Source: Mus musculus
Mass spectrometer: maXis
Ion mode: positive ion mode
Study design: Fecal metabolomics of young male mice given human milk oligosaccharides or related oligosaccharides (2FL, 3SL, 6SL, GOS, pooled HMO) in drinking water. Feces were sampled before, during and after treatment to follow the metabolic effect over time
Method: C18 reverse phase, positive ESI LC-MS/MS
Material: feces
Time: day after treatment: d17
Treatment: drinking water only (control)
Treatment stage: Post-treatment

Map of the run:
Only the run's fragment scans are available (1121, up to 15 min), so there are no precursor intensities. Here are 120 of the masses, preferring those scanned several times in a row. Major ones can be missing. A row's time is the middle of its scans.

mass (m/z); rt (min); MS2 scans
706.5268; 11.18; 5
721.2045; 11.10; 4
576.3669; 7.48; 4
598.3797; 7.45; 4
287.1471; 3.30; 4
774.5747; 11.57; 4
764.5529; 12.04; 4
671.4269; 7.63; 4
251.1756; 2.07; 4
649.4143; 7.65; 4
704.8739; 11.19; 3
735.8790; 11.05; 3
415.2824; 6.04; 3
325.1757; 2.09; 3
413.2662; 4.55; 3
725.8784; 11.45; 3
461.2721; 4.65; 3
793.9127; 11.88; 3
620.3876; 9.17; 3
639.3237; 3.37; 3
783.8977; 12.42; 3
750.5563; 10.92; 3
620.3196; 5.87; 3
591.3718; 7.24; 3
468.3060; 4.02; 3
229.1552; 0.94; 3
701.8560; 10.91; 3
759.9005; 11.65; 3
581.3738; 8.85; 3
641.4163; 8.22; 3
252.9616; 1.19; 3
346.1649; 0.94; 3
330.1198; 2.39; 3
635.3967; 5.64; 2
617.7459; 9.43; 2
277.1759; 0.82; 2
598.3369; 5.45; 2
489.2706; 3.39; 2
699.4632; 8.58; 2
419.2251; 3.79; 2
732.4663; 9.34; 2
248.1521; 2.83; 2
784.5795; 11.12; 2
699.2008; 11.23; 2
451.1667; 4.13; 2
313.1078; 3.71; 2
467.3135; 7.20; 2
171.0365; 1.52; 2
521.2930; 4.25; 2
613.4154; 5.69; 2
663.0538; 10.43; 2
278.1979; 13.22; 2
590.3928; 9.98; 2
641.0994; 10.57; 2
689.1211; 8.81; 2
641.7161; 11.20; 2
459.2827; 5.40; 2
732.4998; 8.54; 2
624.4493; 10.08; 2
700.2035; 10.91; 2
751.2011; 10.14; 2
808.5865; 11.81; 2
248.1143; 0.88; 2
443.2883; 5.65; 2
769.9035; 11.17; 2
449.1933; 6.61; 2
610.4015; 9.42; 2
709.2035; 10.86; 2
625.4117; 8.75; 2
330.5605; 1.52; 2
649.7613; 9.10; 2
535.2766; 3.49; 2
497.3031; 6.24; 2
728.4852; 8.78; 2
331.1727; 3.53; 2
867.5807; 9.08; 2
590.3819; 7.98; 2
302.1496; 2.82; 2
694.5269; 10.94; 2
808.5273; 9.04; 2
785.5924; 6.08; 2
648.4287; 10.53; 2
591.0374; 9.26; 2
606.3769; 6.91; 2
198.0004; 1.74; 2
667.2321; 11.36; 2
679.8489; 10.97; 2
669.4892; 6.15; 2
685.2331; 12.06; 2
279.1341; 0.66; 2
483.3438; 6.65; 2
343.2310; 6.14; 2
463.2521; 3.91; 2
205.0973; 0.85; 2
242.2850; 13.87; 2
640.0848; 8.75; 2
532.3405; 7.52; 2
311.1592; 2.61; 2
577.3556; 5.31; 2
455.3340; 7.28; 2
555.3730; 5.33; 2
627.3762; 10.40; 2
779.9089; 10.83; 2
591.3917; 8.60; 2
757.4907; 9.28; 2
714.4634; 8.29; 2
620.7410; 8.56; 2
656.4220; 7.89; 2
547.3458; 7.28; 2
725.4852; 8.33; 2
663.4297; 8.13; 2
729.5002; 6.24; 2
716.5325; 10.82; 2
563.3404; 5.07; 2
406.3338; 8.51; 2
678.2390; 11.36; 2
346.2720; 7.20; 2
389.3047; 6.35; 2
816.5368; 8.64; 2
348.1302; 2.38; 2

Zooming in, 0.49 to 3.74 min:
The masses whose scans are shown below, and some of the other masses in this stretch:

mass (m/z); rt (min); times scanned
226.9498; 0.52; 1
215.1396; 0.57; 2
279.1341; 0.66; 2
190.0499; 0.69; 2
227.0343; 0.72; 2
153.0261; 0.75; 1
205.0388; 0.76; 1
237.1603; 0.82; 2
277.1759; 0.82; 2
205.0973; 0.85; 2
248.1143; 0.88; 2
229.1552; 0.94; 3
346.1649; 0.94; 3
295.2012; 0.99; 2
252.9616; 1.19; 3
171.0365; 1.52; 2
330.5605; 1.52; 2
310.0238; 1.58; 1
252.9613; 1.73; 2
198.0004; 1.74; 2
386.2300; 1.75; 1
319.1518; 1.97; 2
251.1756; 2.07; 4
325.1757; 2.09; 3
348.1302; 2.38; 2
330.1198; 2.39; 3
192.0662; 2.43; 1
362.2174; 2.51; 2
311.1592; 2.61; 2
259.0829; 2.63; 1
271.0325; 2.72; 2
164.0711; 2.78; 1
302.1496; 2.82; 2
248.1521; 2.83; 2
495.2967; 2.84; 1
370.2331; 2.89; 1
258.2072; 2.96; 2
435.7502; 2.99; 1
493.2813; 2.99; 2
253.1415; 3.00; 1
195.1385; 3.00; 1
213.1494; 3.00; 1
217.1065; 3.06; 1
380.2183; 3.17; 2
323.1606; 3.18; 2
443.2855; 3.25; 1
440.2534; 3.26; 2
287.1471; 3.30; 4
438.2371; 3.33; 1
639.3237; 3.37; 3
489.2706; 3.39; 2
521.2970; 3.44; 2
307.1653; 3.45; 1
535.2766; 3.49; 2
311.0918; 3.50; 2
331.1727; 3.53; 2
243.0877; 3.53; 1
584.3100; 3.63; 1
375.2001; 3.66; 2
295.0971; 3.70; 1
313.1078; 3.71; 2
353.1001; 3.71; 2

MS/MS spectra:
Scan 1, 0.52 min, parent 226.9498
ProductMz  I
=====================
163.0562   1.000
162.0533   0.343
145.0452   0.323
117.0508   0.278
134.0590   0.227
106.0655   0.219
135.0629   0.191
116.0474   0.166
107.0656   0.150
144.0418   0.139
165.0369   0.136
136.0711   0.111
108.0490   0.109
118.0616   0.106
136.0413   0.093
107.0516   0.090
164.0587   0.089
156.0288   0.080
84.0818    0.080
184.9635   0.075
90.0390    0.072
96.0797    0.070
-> Not annotated.

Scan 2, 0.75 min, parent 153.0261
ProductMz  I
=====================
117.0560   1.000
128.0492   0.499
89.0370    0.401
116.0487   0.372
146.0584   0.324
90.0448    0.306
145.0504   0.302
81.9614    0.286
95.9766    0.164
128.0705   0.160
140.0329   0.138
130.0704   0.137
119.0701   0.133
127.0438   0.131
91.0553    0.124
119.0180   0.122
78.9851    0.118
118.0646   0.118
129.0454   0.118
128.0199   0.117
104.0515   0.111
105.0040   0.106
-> No confident match or formula.

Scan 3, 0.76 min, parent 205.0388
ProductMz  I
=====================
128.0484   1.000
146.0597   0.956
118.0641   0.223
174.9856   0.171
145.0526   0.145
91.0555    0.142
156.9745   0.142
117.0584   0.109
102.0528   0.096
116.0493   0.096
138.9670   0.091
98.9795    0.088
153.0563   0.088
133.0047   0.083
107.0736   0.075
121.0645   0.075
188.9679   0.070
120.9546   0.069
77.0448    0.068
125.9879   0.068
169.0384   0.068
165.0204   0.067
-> Not annotated.

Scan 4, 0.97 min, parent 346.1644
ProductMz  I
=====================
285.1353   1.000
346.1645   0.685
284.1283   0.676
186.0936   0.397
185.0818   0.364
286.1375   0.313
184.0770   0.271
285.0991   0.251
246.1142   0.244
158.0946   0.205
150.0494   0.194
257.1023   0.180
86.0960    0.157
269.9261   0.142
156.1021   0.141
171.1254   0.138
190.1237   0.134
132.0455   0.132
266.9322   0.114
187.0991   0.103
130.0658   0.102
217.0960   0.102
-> Tentative composition C19H24NO5+.
Structure candidates for C19H23NO5 [M+H]+, most likely first: COC(=O)C12CCC(=O)c3ccc(C)c(c31)N(C(=O)OC(C)(C)C)C2, p=8%; COC(=O)C12CCC(=O)c3c(C)ccc(c31)N(C(=O)OC(C)(C)C)C2, p=4%; not listed, p=88%
Peak formulas, by exact mass: 86.0960: C5H12N+; 130.0658: C9H8N+; 156.1021: C8H14NO2+ (C11H10O3 lost); 185.0818: C9H13O4+ (C10H11NO lost); 190.1237: C12H16NO+ (C7H8O4 lost); 284.1283: C17H18NO3+ (C2H6O2 lost); 285.0991: C16H15NO4+•; 285.1353: C17H19NO3+•; 346.1645: precursor

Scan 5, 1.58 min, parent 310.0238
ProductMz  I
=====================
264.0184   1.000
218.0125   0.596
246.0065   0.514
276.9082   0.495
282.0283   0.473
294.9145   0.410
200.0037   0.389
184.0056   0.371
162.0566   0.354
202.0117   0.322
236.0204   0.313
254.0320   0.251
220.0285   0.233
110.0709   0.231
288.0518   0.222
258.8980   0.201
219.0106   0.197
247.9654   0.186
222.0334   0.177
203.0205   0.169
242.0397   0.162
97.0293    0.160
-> Tentative composition C12H9ClN3O5+. This scan alone may not settle the call. Some main peaks are unassigned, so the spectrum may be mixed.

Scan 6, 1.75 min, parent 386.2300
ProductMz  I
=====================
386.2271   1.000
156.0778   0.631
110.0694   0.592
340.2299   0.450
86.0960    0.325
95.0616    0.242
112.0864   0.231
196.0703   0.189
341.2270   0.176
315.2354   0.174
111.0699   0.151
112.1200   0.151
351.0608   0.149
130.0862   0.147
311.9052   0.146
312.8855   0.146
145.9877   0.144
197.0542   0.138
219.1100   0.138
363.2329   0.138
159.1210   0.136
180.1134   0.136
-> By mass alone: 112.0864 C5H10N3+, 86.0960 C5H12N+.

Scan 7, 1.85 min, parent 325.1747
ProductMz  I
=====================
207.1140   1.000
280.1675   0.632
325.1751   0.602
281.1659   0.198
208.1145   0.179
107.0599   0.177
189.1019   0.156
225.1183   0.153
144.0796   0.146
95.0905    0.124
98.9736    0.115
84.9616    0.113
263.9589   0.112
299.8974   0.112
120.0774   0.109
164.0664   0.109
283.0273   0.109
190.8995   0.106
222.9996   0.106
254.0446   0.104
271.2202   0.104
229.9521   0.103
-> By mass alone: 107.0599 C6H7N2+.

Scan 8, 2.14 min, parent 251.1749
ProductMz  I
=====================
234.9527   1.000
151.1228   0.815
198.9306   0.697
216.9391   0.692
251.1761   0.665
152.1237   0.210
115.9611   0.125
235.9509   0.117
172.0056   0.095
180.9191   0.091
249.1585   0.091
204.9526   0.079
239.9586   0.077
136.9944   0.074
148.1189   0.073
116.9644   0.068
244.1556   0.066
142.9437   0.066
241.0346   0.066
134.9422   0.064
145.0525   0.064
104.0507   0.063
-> By mass alone: 151.1228 C9H15N2+.

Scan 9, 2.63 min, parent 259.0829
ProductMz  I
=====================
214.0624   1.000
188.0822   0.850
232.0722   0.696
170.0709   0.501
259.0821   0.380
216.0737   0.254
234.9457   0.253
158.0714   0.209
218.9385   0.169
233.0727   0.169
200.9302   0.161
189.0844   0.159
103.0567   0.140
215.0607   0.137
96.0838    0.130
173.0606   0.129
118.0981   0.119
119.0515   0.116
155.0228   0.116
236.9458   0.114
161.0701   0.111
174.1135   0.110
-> Ion C12H11N4O3+, likely [M+H]+ of C12H10N4O3; structure open.
Structure candidates for C12H10N4O3 [M+H]+, most likely first: 11-hydroxylumichrome, Cc1cc2nc3[nH]c(=O)[nH]c(=O)c3nc2cc1CO, p=7%; 8-methoxy-7-methyl-1H-benzo[g]pteridine-2,4-dione, COc1cc2nc3[nH]c(=O)[nH]c(=O)c3nc2cc1C, p=7%; Cc1cc2[nH]c3nc(=O)[nH]c(=O)c-3nc2c(O)c1C (in silico), p=5%; not listed, p=81%
Peak formulas, by exact mass: 158.0714: C9H8N3+ (C3H3NO3 lost); 161.0701: C9H9N2O+ (C3H2N2O2 lost); 170.0709: C10H8N3+ (C2H3NO3 lost); 188.0822: C10H10N3O+ (C2HNO2 lost); 214.0624: C11H8N3O2+ (CH3NO lost); 232.0722: C11H10N3O3+ (HCN lost); 259.0821: precursor

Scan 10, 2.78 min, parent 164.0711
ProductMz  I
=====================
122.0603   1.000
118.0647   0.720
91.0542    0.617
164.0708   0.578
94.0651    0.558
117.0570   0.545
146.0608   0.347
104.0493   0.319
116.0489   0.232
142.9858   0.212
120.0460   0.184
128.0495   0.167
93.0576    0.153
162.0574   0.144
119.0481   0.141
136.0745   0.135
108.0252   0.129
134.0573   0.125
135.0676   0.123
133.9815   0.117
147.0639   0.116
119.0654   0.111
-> Composition C9H10NO2+; not identified further.
Peak formulas, by exact mass: 91.0542: C7H7+ (C2H3NO2 lost); 94.0651: C6H8N+ (C3H2O2 lost); 104.0493: C7H6N+ (C2H4O2 lost); 116.0489: C8H6N+ (CH4O2 lost); 117.0570: C8H7N+•; 118.0647: C8H8N+ (CH2O2 lost); 122.0603: C7H8NO+ (C2H2O lost); 128.0495: C9H6N+ (2 H2O lost); 135.0676: C8H9NO+•; 146.0608: C9H8NO+ (H2O lost); 164.0708: precursor

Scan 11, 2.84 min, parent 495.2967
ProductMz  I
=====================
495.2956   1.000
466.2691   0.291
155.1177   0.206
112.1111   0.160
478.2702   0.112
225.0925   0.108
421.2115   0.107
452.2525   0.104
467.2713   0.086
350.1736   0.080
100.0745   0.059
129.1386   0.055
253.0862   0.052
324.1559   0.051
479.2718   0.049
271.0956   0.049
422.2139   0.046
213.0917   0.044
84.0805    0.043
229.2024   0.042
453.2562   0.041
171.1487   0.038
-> Ion C28H39N4O4+, likely [M+H]+ of C28H38N4O4; structure open.
Structure candidates for C28H38N4O4 [M+H]+, most likely first: O=C1CC2NCCCNCCCCN(CCCN1)C(=O)CCc1ccc(O)c(c1)Oc1ccc2cc1 (in silico), p=18%; not listed, p=82%
Peak formulas, by exact mass: 84.0805: C5H10N+; 112.1111: C7H14N+; 129.1386: C7H17N2+; 155.1177: C8H15N2O+; 171.1487: C9H19N2O+; 213.0917: C14H13O2+; 229.2024: C11H25N4O+; 253.0862: C16H13O3+; 271.0956: C16H15O4+; 421.2115: C25H29N2O4+ (C3H10N2 lost); 452.2525: C26H34N3O4+ (C2H5N lost); 466.2691: C27H36N3O4+ (CH3N lost); 478.2702: C28H36N3O4+ (NH3 lost); 495.2956: precursor

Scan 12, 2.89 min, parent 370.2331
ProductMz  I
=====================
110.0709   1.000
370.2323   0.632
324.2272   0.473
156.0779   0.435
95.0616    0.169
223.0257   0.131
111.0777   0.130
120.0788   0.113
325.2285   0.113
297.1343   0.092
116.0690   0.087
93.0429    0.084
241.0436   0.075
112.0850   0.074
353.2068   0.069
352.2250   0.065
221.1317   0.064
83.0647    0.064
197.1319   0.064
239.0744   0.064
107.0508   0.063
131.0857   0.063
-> Composition C18H32N3O5+; not identified further.
Peak formulas, by exact mass: 110.0709: C5H8N3+; 131.0857: C10H11+; 197.1319: C15H17+; 221.1317: C17H17+; 324.2272: C17H30N3O3+ (CH2O2 lost); 352.2250: C18H30N3O4+ (H2O lost); 353.2068: C18H29N2O5+ (NH3 lost); 370.2323: precursor

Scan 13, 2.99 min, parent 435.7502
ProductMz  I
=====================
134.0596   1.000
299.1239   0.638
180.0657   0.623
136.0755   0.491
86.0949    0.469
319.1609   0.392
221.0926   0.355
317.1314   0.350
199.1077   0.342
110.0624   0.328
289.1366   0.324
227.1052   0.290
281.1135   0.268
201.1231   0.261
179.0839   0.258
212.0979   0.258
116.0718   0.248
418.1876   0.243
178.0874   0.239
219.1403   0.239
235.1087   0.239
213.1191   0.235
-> Unassigned.

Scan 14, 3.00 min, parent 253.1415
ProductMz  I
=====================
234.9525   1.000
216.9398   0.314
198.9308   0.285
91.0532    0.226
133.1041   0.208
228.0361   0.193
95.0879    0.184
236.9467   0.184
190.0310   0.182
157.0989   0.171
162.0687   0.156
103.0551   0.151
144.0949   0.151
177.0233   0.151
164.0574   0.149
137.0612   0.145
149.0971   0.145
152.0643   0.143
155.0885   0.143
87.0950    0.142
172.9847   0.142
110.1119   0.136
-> Unassigned.

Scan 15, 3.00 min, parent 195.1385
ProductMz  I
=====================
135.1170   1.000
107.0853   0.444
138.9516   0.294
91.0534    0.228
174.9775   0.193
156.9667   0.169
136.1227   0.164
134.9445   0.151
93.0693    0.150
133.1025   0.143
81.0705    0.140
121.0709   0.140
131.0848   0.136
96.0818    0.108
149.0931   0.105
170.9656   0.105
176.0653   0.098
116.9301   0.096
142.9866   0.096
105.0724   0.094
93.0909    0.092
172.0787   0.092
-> Tentative composition C12H19O2+.
Structure candidates for C12H18O2 [M+H]+, most likely first: C=C(C)C1CC=C(C)C(OC(C)=O)C1, p=27%; Myrtenyl acetate, CC(=O)OCC1=CCC2CC1C2(C)C, p=5%; Pinocarvyl acetate, trans-, C=C1C(OC(C)=O)CC2CC1C2(C)C, p=4%; not listed, p=64%
Peak formulas, by exact mass: 81.0705: C6H9+ (C6H10O2 lost); 91.0534: C7H7+ (C5H12O2 lost); 93.0693: C7H9+ (C5H10O2 lost); 107.0853: C8H11+ (C4H8O2 lost); 131.0848: C10H11+; 135.1170: C10H15+ (C2H4O2 lost)

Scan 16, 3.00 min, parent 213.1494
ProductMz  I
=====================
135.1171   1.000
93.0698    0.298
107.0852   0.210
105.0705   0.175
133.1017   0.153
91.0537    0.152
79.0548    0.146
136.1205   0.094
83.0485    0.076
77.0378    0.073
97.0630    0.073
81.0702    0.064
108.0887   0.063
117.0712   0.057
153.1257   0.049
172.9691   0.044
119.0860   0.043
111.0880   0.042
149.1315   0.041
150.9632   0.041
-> Composition C12H21O3+; not identified further.
Structure candidates for C12H20O3 [M+H]+, most likely first: Dihydrojasmonic Acid, CCCCCC1C(=O)CCC1CC(=O)O, p=18%; not listed, p=82%
Peak formulas, by exact mass: 77.0378: C6H5+; 79.0548: C6H7+ (C6H14O3 lost); 81.0702: C6H9+ (C6H12O3 lost); 83.0485: C5H7O+ (C7H14O2 lost); 91.0537: C7H7+; 93.0698: C7H9+ (C5H12O3 lost); 105.0705: C8H9+; 107.0852: C8H11+ (C4H10O3 lost); 119.0860: C9H11+; 133.1017: C10H13+; 135.1171: C10H15+ (C2H6O3 lost); 149.1315: C11H17+ (CH2O2 + H2O lost)

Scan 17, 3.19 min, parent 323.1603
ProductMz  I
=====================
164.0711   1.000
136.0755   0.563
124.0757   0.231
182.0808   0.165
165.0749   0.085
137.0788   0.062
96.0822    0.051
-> Tentative composition C16H23N2O5+.
Peak formulas, by exact mass: 124.0757: C7H10NO+ (C9H13NO4 lost); 136.0755: C8H10NO+ (C8H13NO4 lost); 164.0711: C9H10NO2+ (C7H13NO3 lost); 182.0808: C9H12NO3+ (C7H11NO2 lost)

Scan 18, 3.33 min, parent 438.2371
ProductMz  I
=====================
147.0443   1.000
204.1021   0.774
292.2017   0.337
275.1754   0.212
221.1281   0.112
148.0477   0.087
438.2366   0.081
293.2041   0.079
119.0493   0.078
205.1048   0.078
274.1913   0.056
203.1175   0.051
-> Dicoumaroyl Spermidine, C25H31N3O4, [M+H]+, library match (level 2). SMILES O=C(C=Cc1ccc(O)cc1)NCCCCNCCCNC(=O)C=Cc1ccc(O)cc1.
Peak formulas, by exact mass: 119.0493: C8H7O+ (piece *C=Cc1ccc(O)cc1); 147.0443: C9H7O2+ coumaroyl acylium; 203.1175: C12H15N2O+; 204.1021: C12H14NO2+ (piece *CCCNC(=O)C=Cc1ccc(O)cc1); 221.1281: C12H17N2O2+ (piece *NCCCNC(=O)C=Cc1ccc(O)cc1); 274.1913: C16H24N3O+ (C9H8O3 lost); 275.1754: C16H23N2O2+ (C9H9NO2 lost); 292.2017: C16H26N3O2+ (C9H6O2 lost); 438.2366: precursor

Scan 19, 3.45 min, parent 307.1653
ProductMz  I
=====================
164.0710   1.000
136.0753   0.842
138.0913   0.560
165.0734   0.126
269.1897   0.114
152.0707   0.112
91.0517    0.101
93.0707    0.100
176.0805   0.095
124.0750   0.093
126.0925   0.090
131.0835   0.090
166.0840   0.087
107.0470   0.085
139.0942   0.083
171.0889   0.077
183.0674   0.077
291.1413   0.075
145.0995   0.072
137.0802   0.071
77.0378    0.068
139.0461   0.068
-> By mass alone: 93.0707 C7H9+, 77.0378 C6H5+. Formula candidates: C16H23N2O4+ 0.49.

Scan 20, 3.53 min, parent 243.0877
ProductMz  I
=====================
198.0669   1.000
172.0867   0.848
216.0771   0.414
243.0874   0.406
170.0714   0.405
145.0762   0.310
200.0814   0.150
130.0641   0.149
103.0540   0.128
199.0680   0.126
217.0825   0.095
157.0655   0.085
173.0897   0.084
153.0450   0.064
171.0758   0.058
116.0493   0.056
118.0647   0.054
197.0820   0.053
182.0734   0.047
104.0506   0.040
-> [M+H]+, C12H10N4O2, Cc1cc2nc3[nH]c(=O)[nH]c(=O)c3nc2cc1C, lumichrome [level 2].
Peak formulas, by exact mass: 103.0540: C8H7+ (C4H4N4O2 lost); 118.0647: C8H8N+ (C4H3N3O2 lost); 130.0641: C9H8N+ (C3H3N3O2 lost); 145.0762: C9H9N2+ (C3H2N2O2 lost); 170.0714: C10H8N3+ (C2H3NO2 lost); 172.0867: C10H10N3+ (C2HNO2 lost); 197.0820: C11H9N4+ (CH2O2 lost); 198.0669: C11H8N3O+ (CH3NO lost); 200.0814: C11H10N3O+ (HNCO lost); 216.0771: C11H10N3O2+ (HCN lost); 243.0874: precursor

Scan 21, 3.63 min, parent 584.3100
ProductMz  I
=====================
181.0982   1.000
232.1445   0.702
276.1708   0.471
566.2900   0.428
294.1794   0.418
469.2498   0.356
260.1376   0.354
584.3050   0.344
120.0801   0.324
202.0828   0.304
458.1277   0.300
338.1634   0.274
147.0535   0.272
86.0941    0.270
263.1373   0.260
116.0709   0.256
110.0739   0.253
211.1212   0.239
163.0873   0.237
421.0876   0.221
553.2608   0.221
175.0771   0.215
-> By mass alone: 120.0801 C8H10N+, 116.0709 C5H10NO2+.

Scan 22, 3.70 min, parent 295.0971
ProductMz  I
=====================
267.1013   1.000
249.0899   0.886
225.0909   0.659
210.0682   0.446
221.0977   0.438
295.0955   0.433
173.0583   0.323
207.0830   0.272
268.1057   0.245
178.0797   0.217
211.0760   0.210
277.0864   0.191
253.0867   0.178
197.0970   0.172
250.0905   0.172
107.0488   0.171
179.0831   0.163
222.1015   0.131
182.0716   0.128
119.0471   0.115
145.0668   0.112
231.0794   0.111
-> Composition C18H15O4+; not identified further.
Peak formulas, by exact mass: 107.0488: C7H7O+ (C11H8O3 lost); 182.0716: C13H10O+•; 197.0970: C14H13O+ (C4H2O3 lost); 210.0682: C14H10O2+•; 211.0760: C14H11O2+ (C4H4O2 lost); 225.0909: C15H13O2+ (C3H2O2 lost); 231.0794: C17H11O+ (CH2O2 + H2O lost); 249.0899: C17H13O2+ (CH2O2 lost); 253.0867: C16H13O3+ (C2H2O lost); 267.1013: C17H15O3+ (CO lost); 277.0864: C18H13O3+ (H2O lost); 295.0955: precursor

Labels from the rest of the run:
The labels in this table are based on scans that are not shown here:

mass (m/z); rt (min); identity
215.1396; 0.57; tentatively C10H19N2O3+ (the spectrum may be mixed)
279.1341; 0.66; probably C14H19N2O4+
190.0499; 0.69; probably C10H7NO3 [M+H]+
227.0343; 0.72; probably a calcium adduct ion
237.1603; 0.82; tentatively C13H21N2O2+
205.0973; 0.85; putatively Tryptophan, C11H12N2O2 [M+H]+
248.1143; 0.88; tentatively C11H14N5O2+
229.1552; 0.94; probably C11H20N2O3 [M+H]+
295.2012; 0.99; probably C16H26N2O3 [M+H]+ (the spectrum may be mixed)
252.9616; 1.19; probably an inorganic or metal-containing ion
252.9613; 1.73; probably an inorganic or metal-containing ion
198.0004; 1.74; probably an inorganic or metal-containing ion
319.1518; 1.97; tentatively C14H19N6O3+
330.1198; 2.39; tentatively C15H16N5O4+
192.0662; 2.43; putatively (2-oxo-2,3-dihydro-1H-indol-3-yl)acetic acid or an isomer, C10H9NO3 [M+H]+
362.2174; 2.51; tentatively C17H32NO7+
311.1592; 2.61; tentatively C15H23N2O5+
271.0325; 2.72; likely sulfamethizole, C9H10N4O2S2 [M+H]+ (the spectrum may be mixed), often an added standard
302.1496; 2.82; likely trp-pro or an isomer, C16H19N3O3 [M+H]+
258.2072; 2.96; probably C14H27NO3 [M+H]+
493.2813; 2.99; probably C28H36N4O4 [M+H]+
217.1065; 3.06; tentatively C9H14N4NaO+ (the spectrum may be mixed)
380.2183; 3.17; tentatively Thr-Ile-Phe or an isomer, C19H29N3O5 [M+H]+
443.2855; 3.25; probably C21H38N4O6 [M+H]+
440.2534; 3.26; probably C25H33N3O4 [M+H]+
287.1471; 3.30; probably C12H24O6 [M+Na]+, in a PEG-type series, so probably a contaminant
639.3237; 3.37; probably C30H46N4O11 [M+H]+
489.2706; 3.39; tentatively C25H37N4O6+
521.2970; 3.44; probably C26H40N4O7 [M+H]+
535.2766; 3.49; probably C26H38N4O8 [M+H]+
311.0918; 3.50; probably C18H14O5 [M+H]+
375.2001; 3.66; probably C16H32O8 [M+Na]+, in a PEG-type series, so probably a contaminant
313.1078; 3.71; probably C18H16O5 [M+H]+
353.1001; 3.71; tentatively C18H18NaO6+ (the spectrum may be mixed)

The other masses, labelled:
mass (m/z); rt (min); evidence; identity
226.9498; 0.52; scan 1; no label
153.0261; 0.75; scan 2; no label
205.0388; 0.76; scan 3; no label
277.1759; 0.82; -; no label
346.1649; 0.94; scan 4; tentatively C19H24NO5+
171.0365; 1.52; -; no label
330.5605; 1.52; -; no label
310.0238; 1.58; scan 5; tentatively C12H9ClN3O5+ (the spectrum may be mixed)
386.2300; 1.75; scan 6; no label
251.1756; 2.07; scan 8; no label
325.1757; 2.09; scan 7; no label
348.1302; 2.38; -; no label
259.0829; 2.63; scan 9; probably C12H10N4O3 [M+H]+
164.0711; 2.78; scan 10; C9H10NO2+
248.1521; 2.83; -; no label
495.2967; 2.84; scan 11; probably C28H38N4O4 [M+H]+
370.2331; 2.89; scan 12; C18H32N3O5+
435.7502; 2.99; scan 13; no label
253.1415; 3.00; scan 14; no label
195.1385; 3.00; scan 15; tentatively C12H19O2+
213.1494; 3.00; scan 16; C12H21O3+
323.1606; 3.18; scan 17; tentatively C16H23N2O5+
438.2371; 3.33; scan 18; putatively Dicoumaroyl Spermidine, C25H31N3O4 [M+H]+
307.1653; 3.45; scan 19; no label
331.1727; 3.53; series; probably a PEG-type polymer or detergent, one of a series with steps of C2H4O
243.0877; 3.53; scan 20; putatively lumichrome, C12H10N4O2 [M+H]+
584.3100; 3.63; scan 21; no label
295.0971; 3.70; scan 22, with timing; probably [M+H-H2O]+ of the molecule that gives 313.1078 (C18H16O5)

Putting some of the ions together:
- At 3.71 min, 2 masses probably come from one molecule, C18H16O5: 313.1078 [M+H]+ and 295.0971 [M+H-H2O]+.